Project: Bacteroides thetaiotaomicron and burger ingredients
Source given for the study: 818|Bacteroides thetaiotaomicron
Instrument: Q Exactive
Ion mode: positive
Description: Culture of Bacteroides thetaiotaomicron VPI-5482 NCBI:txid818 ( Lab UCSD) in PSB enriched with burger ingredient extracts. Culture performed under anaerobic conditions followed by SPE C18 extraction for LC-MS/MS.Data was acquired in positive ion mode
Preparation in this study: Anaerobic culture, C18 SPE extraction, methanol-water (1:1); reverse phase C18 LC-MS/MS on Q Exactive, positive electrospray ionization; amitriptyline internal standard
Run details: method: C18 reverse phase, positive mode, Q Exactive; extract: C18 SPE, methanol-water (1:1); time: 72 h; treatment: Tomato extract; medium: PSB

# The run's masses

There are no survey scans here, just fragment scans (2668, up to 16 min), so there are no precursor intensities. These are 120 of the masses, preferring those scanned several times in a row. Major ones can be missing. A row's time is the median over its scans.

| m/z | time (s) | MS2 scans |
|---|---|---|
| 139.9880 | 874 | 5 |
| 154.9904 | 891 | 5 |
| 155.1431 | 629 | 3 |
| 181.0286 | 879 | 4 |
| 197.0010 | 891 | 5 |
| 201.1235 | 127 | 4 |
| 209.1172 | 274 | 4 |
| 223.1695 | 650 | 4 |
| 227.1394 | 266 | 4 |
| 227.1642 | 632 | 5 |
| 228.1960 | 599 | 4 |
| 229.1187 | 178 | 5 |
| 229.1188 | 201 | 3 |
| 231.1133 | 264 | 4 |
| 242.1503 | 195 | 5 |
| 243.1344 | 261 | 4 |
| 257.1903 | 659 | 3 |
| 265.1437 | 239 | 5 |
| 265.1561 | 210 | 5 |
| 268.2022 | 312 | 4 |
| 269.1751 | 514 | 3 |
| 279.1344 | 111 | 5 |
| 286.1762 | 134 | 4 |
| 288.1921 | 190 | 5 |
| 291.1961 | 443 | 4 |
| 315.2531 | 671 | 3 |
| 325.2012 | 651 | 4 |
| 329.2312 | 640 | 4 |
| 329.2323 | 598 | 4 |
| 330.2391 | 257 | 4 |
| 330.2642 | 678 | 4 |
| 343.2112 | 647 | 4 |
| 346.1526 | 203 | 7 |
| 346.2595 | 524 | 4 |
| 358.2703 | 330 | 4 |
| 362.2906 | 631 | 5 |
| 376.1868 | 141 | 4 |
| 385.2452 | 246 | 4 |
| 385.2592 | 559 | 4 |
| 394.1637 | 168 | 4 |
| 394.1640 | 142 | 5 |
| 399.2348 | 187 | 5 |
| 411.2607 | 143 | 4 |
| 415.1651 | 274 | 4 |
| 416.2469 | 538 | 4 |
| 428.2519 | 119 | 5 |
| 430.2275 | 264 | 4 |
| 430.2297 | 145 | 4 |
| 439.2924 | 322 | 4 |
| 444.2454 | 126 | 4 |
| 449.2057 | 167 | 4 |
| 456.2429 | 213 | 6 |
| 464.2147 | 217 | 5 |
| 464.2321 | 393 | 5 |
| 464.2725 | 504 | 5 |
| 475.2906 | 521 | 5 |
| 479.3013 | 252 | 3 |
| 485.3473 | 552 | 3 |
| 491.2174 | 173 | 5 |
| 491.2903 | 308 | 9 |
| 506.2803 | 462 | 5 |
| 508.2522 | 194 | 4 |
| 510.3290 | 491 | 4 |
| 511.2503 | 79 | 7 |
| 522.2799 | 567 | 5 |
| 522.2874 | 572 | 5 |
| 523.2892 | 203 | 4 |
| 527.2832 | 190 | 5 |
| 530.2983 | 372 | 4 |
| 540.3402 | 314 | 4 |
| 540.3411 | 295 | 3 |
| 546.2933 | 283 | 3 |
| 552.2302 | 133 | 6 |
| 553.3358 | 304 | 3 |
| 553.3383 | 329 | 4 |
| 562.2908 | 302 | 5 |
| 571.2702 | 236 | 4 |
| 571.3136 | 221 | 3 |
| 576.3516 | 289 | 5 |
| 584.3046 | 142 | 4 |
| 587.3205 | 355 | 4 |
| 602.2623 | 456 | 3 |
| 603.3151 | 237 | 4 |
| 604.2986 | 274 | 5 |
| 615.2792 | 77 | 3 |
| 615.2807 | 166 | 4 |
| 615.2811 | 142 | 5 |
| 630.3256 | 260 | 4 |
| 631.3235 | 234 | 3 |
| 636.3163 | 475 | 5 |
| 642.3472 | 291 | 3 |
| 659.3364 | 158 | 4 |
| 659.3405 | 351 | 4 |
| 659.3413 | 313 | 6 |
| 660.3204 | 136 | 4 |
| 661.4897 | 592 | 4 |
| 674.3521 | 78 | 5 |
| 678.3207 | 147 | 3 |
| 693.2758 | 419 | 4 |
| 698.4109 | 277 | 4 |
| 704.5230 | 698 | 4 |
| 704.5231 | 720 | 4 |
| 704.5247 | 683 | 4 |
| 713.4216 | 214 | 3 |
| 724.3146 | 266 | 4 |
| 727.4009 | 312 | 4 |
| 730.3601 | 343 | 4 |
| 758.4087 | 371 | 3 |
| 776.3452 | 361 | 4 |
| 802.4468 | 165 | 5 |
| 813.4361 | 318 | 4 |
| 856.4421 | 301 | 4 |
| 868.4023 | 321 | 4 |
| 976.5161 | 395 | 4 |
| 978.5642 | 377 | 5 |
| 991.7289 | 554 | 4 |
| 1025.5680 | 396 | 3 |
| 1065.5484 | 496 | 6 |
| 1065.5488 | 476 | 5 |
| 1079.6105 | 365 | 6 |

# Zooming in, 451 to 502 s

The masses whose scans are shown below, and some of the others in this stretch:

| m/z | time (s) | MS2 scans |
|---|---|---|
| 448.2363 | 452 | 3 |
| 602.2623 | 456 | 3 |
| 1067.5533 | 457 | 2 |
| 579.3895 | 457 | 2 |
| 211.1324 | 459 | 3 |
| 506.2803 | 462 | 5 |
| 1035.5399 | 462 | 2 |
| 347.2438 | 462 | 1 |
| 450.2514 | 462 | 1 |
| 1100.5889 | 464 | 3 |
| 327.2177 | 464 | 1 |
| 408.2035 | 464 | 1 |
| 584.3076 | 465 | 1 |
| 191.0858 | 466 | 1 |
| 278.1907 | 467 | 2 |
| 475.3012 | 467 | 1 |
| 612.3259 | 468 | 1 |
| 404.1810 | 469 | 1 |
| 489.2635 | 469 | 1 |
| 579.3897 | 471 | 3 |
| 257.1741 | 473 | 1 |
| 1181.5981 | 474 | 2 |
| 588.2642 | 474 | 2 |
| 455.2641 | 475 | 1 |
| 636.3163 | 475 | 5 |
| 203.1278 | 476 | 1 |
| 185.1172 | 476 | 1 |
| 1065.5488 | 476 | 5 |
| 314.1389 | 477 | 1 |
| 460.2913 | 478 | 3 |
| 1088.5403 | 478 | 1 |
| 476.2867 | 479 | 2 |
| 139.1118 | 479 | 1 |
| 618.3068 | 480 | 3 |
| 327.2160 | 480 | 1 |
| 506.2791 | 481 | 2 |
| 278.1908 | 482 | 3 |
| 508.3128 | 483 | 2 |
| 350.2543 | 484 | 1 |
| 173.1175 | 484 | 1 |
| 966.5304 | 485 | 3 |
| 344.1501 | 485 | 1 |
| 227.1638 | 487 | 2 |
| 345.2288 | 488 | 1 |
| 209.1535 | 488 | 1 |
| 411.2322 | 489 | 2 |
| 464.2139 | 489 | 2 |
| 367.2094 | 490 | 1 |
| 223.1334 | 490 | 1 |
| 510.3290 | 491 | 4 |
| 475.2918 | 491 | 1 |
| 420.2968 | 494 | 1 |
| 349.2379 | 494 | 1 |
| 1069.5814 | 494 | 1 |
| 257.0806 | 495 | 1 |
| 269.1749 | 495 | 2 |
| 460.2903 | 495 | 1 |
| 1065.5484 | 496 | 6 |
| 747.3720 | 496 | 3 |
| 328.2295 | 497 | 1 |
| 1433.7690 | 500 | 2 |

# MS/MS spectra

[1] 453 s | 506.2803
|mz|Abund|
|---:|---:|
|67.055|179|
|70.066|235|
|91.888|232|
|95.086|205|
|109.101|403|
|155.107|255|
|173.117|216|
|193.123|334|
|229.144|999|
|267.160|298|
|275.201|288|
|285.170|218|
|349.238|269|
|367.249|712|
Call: Small ions: 173.117 C9H17O3+, 155.107 C9H15O2+, 109.101 C8H13+, 95.086 C7H11+, 70.066 C4H8N+, 67.055 C5H7+. Formula candidates: C24H46NO6P2+, score 0.25.

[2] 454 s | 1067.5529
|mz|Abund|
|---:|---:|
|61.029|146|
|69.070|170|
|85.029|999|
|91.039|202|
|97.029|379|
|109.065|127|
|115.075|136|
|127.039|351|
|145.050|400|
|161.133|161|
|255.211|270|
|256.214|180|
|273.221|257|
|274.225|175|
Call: Best ion formula, uncertain: C51H85O23+. Confidence 0.84. Class: Steroids and steroid derivatives. The selected precursor is its M+2 isotope peak.

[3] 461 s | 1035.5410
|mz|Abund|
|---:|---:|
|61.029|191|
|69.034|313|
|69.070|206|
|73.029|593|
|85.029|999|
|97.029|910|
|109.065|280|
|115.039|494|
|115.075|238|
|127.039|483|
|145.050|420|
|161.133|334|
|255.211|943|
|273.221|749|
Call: [M+H]+ of C50H82O22; a weak lead is Degalactotigonin, CC1CCC2(OC1)OC1CC3C4CCC5CC(OC6OC(CO)C(OC7OC(CO)C(O)C(OC8OCC(O)C(O)C8O)C7OC7OC(CO)C(O)C(O)C7O)C(O)C6O)CCC5(C)C4CCC3(C)C1C2C or something close to it. Confidence 0.52. Class: Steroids and steroid derivatives.
Fragment ions:
61.029 C2H5O2+
69.034 C4H5O+
69.070 C5H9+
73.029 C3H5O2+
85.029 C4H5O2+
97.029 C5H5O2+
109.065 C7H9O+
115.039 C5H7O3+
115.075 C6H11O2+
127.039 C6H7O3+
145.050 C6H9O4+
161.133 C12H17+
255.211 C19H27+
273.221 C19H29O+

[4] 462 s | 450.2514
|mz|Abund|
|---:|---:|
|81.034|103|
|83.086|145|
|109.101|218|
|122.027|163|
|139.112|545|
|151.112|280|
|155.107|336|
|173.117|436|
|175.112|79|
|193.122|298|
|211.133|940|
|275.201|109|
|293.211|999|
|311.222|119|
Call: C21H40NO7S+; most likely C21H39NO7S as [M+H]+. No structure assigned. Confidence 0.97.
Fragment ions:
81.034 C5H5O+
83.086 C6H11+
109.101 C8H13+
122.027 C3H8NO2S+
139.112 C9H15O+
151.112 C10H15O+
155.107 C9H15O2+
173.117 C9H17O3+
175.112 C12H15O+
193.122 C12H17O2+
211.133 C12H19O3+
275.201 C18H27O2+
293.211 C18H29O3+
311.222 C18H31O4+

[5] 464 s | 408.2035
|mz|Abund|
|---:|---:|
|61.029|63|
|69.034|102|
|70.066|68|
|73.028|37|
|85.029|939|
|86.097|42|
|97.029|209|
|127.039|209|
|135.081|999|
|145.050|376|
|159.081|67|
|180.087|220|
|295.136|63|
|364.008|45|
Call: Small ions: 135.081 C9H11O+, 127.039 C6H7O3+, 97.029 C5H5O2+, 85.029 C4H5O2+, 70.066 C4H8N+, 69.034 C4H5O+, 61.029 C2H5O2+. Formula candidates: C21H30NO7+, score 0.32.

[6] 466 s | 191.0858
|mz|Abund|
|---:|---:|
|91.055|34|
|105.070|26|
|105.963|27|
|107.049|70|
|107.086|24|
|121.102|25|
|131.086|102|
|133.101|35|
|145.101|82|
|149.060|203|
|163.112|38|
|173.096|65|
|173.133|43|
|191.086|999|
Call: Best ion formula, uncertain: C15H11+. May be an in-source fragment.

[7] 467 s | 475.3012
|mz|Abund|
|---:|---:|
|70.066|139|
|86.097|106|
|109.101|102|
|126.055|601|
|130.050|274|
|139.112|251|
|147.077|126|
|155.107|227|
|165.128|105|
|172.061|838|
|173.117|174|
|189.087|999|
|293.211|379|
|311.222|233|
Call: Small ions: 165.128 C11H17O+, 155.107 C9H15O2+, 147.077 C5H11N2O3+, 139.112 C9H15O+, 130.050 C5H8NO3+, 126.055 C6H8NO2+, 109.101 C8H13+, 86.097 C5H12N+, 70.066 C4H8N+.

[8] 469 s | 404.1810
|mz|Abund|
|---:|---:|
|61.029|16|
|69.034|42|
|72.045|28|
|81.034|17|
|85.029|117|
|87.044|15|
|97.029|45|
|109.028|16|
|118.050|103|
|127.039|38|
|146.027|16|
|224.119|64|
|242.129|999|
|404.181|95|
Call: C20H26N3O6+; most likely C20H25N3O6 as [M+H]+. No structure assigned. Confidence 0.76.
Fragment ions:
69.034 C4H5O+
85.029 C4H5O2+
97.029 C5H5O2+
118.050 C4H8NO3+
224.119 C14H14N3+
242.129 C14H16N3O+
404.181 precursor

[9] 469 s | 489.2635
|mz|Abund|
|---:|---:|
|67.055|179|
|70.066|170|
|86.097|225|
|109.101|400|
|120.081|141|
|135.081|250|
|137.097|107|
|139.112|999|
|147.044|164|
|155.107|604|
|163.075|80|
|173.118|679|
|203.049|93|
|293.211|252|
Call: Formula candidates: C23H41N2O7S+, score 0.62. Assuming C23H41N2O7S+: assigned ions: 293.211 C18H29O3+, 173.118 C9H17O3+, 163.075 C10H11O2+, 155.107 C9H15O2+, 147.044 C9H7O2+, 139.112 C9H15O+, 137.097 C9H13O+, 135.081 C9H11O+, 120.081 C8H10N+, 109.101 C8H13+, 86.097 C5H12N+, 70.066 C4H8N+, 67.055 C5H7+.

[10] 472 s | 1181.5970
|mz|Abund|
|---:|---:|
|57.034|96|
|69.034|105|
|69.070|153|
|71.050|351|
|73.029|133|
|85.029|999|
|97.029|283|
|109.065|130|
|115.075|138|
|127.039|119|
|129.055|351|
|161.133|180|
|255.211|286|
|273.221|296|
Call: [M+H]+ of C56H92O26; a weak lead is CC1CCC2(OC1)OC1CC3C4CCC5CC(OC6OC(CO)C(OC7OC(CO)C(O)C(OC8OCC(O)C(O)C8O)C7OC7OC(CO)C(O)C(O)C7O)C(O)C6OC6OC(C)C(O)C(O)C6O)CCC5(C)C4CCC3(C)C1C2C or something close to it. Confidence 0.53. Class: Steroids and steroid derivatives.
Fragment ions:
57.034 C3H5O+
69.034 C4H5O+
69.070 C5H9+
71.050 C4H7O+
73.029 C3H5O2+
85.029 C4H5O2+
97.029 C5H5O2+
109.065 C7H9O+
115.075 C6H11O2+
127.039 C6H7O3+
129.055 C6H9O3+
161.133 C12H17+
255.211 C19H27+
273.221 C19H29O+

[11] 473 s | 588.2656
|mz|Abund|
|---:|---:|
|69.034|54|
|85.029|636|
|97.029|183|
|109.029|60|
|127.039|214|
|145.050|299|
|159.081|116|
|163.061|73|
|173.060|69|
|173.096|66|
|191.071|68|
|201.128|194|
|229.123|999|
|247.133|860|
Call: C27H42NO13+; most likely C27H38O13 as [M+NH4]+. No structure assigned. Confidence 0.99.
Fragment ions:
69.034 C4H5O+
85.029 C4H5O2+
97.029 C5H5O2+
109.029 C6H5O2+
127.039 C6H7O3+
145.050 C6H9O4+
159.081 C11H11O+
163.061 C6H11O5+
173.060 C11H9O2+
173.096 C12H13O+
191.071 C11H11O3+
201.128 C14H17O+
229.123 C15H17O2+
247.133 C15H19O3+

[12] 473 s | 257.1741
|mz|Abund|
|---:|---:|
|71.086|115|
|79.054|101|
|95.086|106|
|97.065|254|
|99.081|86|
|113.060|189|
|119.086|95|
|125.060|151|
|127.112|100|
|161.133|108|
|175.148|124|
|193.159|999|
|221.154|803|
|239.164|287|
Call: The ion is C14H25O4+. Confidence 1.00.
Fragment ions:
71.086 C5H11+
79.054 C6H7+
95.086 C7H11+
97.065 C6H9O+
99.081 C6H11O+
113.060 C6H9O2+
119.086 C9H11+
125.060 C7H9O2+
127.112 C8H15O+
161.133 C12H17+
175.148 C13H19+
193.159 C13H21O+ (loss of CH2O2 + H2O)
221.154 C14H21O2+ (loss of 2 H2O)
239.164 C14H23O3+ (loss of H2O)

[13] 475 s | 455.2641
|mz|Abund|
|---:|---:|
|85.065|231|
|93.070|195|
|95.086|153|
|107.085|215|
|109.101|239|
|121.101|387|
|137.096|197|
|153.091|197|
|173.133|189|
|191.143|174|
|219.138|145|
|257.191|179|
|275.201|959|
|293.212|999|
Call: Losses from the precursor: C6H10O5 to 293.212, C6H12O6 to 275.201. Small ions: 173.133 C13H17+, 153.091 C9H13O2+, 137.096 C9H13O+, 121.101 C9H13+, 109.101 C8H13+, 107.085 C8H11+, 95.086 C7H11+, 93.070 C7H9+, 85.065 C5H9O+.

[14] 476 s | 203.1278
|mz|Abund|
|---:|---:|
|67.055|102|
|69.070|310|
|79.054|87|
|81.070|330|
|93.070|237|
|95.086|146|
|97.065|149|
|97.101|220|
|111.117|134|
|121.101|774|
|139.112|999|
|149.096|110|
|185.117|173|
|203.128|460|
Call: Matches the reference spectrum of Sebacic acid. Formula C10H18O4, ion [M+H]+, structure O=C(O)CCCCCCCCC(=O)O. Lipid shorthand: FA 10:1;O2. Class: Lipids and lipid-like molecules > Fatty Acyls.
Fragment ions:
67.055 C5H7+
69.070 C5H9+
79.054 C6H7+
81.070 C6H9+
93.070 C7H9+
95.086 C7H11+
97.065 C6H9O+
97.101 C7H13+
111.117 C8H15+ (loss of C2H4O4)
121.101 C9H13+
139.112 C9H15O+ (loss of CH2O2 + H2O)
149.096 C10H13O+ (loss of 3 H2O)
203.128 precursor

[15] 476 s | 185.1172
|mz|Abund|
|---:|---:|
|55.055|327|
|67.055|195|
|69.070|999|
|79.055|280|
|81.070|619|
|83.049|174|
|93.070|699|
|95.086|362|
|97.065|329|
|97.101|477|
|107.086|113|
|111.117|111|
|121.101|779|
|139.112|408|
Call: Comes out with scan 14, and the two masses fit one molecule, C10H18O4, as [M+H]+ there and [M+H-H2O]+ here. So this ion is probably C10H17O3+.
Fragment ions:
55.055 C4H7+
67.055 C5H7+
69.070 C5H9+
79.055 C6H7+
81.070 C6H9+
83.049 C5H7O+
93.070 C7H9+ (loss of C3H8O3)
95.086 C7H11+ (loss of C3H6O3)
97.065 C6H9O+ (loss of C4H8O2)
97.101 C7H13+ (loss of C3H4O3)
107.086 C8H11+ (loss of C2H6O3)
111.117 C8H15+ (loss of C2H2O3)
121.101 C9H13+ (loss of CH2O2 + H2O)
139.112 C9H15O+ (loss of CH2O2)

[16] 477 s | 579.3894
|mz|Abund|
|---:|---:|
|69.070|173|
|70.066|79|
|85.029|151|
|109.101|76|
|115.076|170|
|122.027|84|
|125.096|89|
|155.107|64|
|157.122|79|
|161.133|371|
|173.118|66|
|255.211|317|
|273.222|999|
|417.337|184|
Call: Likely Timosaponin a1, CC1CCC2(OC1)OC1CC3C4CCC5CC(OC6OC(CO)C(O)C(O)C6O)CCC5(C)C4CCC3(C)C1C2C or a close isomer (C33H54O8, [M+H]+). Confidence 0.87.
Chance of each structure:
Timosaponin a1, CC1CCC2(OC1)OC1CC3C4CCC5CC(OC6OC(CO)C(O)C(O)C6O)CCC5(C)C4CCC3(C)C1C2C as [M+H]+ 37%
Asparagoside B, CC(CCC1(O)OC2CC3C4CCC5CC(O)CCC5(C)C4CCC3(C)C2C1C)COC1OC(CO)C(O)C(O)C1O as [M+H-H2O]+ 5%
CC1CCC2(OC1)OC1CC3C4CCC5CC(OC(O)C(O)=C(O)C(O)CCO)CCC5(C)C4CCC3(C)C1C2C as [M+H]+ 3%
something else 55%
Fragment ions:
69.070 C5H9+
85.029 C4H5O2+
109.101 C8H13+
115.076 C6H11O2+
125.096 C8H13O+
155.107 C9H15O2+
157.122 C9H17O2+
161.133 C12H17+
173.118 C9H17O3+
255.211 C19H27+
273.222 C19H29O+
417.337 C27H45O3+

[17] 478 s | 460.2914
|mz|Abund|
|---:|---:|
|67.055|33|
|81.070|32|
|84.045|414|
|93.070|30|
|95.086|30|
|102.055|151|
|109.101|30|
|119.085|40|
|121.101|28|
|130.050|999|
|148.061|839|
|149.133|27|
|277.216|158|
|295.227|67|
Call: C23H42NO8+; most likely C23H41NO8 as [M+H]+. No structure assigned. Confidence 0.95. Class: Carboxylic acids and derivatives.
Fragment ions:
84.045 C4H6NO+
102.055 C4H8NO2+
130.050 C5H8NO3+
148.061 C5H10NO4+
277.216 C18H29O2+
295.227 C18H31O3+

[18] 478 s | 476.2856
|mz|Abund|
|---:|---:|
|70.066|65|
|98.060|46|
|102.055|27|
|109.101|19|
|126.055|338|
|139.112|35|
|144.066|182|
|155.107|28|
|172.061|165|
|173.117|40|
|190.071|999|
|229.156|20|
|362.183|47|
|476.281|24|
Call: Small ions: 172.061 C7H10NO4+, 144.066 C6H10NO3+, 126.055 C6H8NO2+, 70.066 C4H8N+.

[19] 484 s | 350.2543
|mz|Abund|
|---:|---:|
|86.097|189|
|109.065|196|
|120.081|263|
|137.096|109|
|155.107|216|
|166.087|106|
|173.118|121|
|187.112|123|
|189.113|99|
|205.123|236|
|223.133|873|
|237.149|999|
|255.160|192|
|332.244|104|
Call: Losses from the precursor: H2O to 332.244. Formula candidates: C17H36NO6+, score 0.89. Assuming C17H36NO6+: fragment formulas: 332.244 C17H34NO5+, 255.160 C14H23O4+, 237.149 C14H21O3+, 189.113 C9H17O4+, 187.112 C13H15O+, 173.118 C9H17O3+, 166.087 C9H12NO2+, 155.107 C9H15O2+, 137.096 C9H13O+, 120.081 C8H10N+, 109.065 C7H9O+, 86.097 C5H12N+.

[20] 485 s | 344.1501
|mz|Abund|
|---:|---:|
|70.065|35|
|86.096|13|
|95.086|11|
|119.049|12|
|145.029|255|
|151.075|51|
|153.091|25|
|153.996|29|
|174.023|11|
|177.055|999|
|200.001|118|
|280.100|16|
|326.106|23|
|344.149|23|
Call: C19H21NO5, [M+H]+: n-feruloyl-3-methoxytyramine or an isomer (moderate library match). N(CCc1ccc(O)c(OC)c1)=C(O)C=Cc1ccc(O)c(OC)c1 The isomer Feruloyl O-methyldopamine (COc1ccc(CCNC(=O)C=Cc2ccc(O)c(OC)c2)cc1O) fits about as well. Compound class: Phenylpropanoids and polyketides > Cinnamic acids and derivatives.
Fragment ions:
119.049 C8H7O+
145.029 C9H5O2+
151.075 C9H11O2+
177.055 C10H9O3+
344.149 precursor

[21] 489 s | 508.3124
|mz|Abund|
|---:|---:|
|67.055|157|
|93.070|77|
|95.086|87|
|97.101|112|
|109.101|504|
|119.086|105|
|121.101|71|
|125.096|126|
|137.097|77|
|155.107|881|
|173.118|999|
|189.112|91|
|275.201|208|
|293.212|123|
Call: Best ion formula, uncertain: C24H46NO10+. Confidence 0.78.
Fragment ions:
67.055 C5H7+
93.070 C7H9+
95.086 C7H11+
97.101 C7H13+
109.101 C8H13+
119.086 C9H11+
121.101 C9H13+
125.096 C8H13O+
137.097 C9H13O+
155.107 C9H15O2+
173.118 C9H17O3+
189.112 C9H17O4+
275.201 C18H27O2+

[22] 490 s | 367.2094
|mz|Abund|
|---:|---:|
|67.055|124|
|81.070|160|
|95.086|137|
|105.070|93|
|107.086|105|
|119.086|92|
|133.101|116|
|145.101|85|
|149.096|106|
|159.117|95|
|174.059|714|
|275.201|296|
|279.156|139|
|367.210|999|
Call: Small ions: 159.117 C12H15+, 149.096 C10H13O+, 145.101 C11H13+, 133.101 C10H13+, 119.086 C9H11+, 107.086 C8H11+, 105.070 C8H9+, 95.086 C7H11+, 81.070 C6H9+, 67.055 C5H7+.

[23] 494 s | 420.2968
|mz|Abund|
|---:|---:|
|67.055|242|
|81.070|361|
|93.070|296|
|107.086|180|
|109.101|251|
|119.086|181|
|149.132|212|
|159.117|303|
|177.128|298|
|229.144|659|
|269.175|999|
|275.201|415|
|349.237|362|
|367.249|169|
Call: C21H42NO7+; most likely C21H38O7 as [M+NH4]+. No structure assigned. Confidence 0.81.
Fragment ions:
67.055 C5H7+
81.070 C6H9+
93.070 C7H9+
107.086 C8H11+
109.101 C8H13+
119.086 C9H11+
149.132 C11H17+
159.117 C12H15+
177.128 C12H17O+
229.144 C12H21O4+
275.201 C18H27O2+
349.237 C21H33O4+
367.249 C21H35O5+ (loss of 2 H2O + NH3)

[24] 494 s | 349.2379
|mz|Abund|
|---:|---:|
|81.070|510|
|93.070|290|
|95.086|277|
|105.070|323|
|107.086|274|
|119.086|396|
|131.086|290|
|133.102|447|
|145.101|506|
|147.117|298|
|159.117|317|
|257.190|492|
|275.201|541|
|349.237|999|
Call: The ion is C21H33O4+. Confidence 1.00.
Fragment ions:
81.070 C6H9+
93.070 C7H9+
95.086 C7H11+
105.070 C8H9+
107.086 C8H11+
119.086 C9H11+
131.086 C10H11+
133.102 C10H13+
145.101 C11H13+
147.117 C11H15+
159.117 C12H15+
257.190 C18H25O+ (loss of C3H8O3)
275.201 C18H27O2+ (loss of C3H6O2)
349.237 precursor

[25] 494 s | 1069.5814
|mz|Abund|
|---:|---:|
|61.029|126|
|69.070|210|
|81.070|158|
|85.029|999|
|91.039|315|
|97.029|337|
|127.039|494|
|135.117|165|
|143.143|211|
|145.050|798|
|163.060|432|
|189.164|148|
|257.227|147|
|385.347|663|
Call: C51H89O23+; most likely C51H88O23 as [M+H]+. No structure assigned. Confidence 0.91. Class: Steroids and steroid derivatives.
Fragment ions:
61.029 C2H5O2+
69.070 C5H9+
81.070 C6H9+
85.029 C4H5O2+
91.039 C3H7O3+
97.029 C5H5O2+
127.039 C6H7O3+
135.117 C10H15+
143.143 C9H19O+
145.050 C6H9O4+
163.060 C6H11O5+
189.164 C14H21+
257.227 C19H29+
385.347 C27H45O+

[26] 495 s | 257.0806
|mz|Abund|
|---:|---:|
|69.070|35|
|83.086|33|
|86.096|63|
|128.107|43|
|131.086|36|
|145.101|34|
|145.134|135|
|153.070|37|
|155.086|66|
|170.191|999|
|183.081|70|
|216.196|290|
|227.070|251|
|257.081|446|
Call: Best ion formula, uncertain: C15H13O4+. May be an in-source fragment. Much of the strong signal is not assigned to this ion.

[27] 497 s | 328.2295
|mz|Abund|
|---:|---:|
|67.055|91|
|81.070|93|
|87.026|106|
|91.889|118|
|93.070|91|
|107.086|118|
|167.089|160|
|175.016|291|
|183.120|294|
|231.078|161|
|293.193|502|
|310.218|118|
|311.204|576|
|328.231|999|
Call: Best ion formula, uncertain: C18H34NO2S+. Confidence 0.78.
Fragment ions:
67.055 C5H7+
81.070 C6H9+
87.026 C4H7S+
93.070 C7H9+
107.086 C8H11+
167.089 C10H15S+
183.120 C11H19S+
293.193 C18H29OS+ (loss of H2O + NH3)
311.204 C18H31O2S+ (loss of NH3)
328.231 precursor

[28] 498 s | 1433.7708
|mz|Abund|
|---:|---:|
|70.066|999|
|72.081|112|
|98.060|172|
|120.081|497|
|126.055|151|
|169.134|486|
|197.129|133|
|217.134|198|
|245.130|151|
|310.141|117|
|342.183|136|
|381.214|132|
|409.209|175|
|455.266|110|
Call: Small ions: 169.134 C9H17N2O+, 126.055 C6H8NO2+, 120.081 C8H10N+, 98.060 C5H8NO+, 72.081 C4H10N+, 70.066 C4H8N+.

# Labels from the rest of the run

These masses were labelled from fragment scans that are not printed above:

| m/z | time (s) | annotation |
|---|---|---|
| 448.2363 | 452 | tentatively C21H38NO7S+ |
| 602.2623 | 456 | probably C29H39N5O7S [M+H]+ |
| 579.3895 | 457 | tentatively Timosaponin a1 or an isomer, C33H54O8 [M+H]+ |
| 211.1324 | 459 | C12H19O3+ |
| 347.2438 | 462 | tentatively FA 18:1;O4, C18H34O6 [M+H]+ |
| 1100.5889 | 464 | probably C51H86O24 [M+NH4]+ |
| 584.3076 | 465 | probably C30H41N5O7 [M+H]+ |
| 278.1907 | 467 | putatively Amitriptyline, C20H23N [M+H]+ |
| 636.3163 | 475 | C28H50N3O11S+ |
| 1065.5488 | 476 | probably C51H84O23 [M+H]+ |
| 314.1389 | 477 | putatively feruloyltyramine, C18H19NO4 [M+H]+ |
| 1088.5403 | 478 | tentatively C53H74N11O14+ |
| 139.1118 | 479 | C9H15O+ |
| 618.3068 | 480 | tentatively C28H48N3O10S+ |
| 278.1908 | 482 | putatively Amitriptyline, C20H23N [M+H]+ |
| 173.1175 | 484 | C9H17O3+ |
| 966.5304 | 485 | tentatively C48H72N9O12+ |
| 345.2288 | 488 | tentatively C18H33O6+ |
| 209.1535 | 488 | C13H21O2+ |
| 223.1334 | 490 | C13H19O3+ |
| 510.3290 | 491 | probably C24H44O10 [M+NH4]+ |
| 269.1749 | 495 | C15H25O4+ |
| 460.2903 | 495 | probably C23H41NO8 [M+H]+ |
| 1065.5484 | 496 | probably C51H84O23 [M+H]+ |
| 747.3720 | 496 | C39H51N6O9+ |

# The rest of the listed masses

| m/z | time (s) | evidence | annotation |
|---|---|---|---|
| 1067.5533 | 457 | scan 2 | perhaps an isotope peak of C51H85O23+ |
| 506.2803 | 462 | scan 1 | unknown |
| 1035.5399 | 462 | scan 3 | tentatively Degalactotigonin or an isomer, C50H82O22 [M+H]+ |
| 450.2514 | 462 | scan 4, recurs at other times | probably C21H39NO7S [M+H]+ (perhaps background, or a peak's tail) |
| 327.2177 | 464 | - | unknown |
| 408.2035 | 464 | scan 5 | unknown |
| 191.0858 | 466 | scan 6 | tentatively C15H11+ |
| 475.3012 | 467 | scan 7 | unknown |
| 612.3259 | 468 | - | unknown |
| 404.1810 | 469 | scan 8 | probably C20H25N3O6 [M+H]+ |
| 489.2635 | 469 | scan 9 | unknown |
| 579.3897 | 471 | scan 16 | likely Timosaponin a1 or an isomer, C33H54O8 [M+H]+ |
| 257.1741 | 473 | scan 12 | C14H25O4+ |
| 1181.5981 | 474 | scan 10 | tentatively CC1CCC2(OC1)OC1CC3C4CCC5CC(OC6OC(CO)C(OC7OC(CO)C(O)C(OC8OCC(O)C(O)C8O)C7OC7OC(CO)C(O)C(O)C7O)C(O)C6OC6OC(C)C(O)C(O)C6O)CCC5(C)C4CCC3(C)C1C2C or an isomer, C56H92O26 [M+H]+ |
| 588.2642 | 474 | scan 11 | probably C27H38O13 [M+NH4]+ |
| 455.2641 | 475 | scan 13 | unknown |
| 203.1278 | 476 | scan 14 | putatively Sebacic acid, C10H18O4 [M+H]+ |
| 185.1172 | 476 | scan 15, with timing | probably [M+H-H2O]+ of the molecule that gives 203.1278 (putatively Sebacic acid) |
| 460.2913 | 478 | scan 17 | probably C23H41NO8 [M+H]+ |
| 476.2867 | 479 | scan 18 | unknown |
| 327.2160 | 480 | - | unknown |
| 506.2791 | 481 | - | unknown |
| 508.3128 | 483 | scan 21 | tentatively C24H46NO10+ |
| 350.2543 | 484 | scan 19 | unknown |
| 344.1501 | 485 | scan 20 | tentatively n-feruloyl-3-methoxytyramine or an isomer, C19H21NO5 [M+H]+ |
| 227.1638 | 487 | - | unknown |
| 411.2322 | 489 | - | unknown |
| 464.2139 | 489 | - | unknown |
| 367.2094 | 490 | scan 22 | unknown |
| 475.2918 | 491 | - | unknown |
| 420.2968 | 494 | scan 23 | probably C21H38O7 [M+NH4]+ |
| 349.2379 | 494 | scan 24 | C21H33O4+ |
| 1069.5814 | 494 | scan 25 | probably C51H88O23 [M+H]+ |
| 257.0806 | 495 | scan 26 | tentatively C15H13O4+ (the spectrum may be mixed) |
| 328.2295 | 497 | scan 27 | tentatively C18H34NO2S+ |
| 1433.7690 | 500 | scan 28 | unknown |

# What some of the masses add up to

- At 476 s, 2 masses probably come from one molecule, putatively Sebacic acid (C10H18O4): 203.1278 [M+H]+ and 185.1172 [M+H-H2O]+.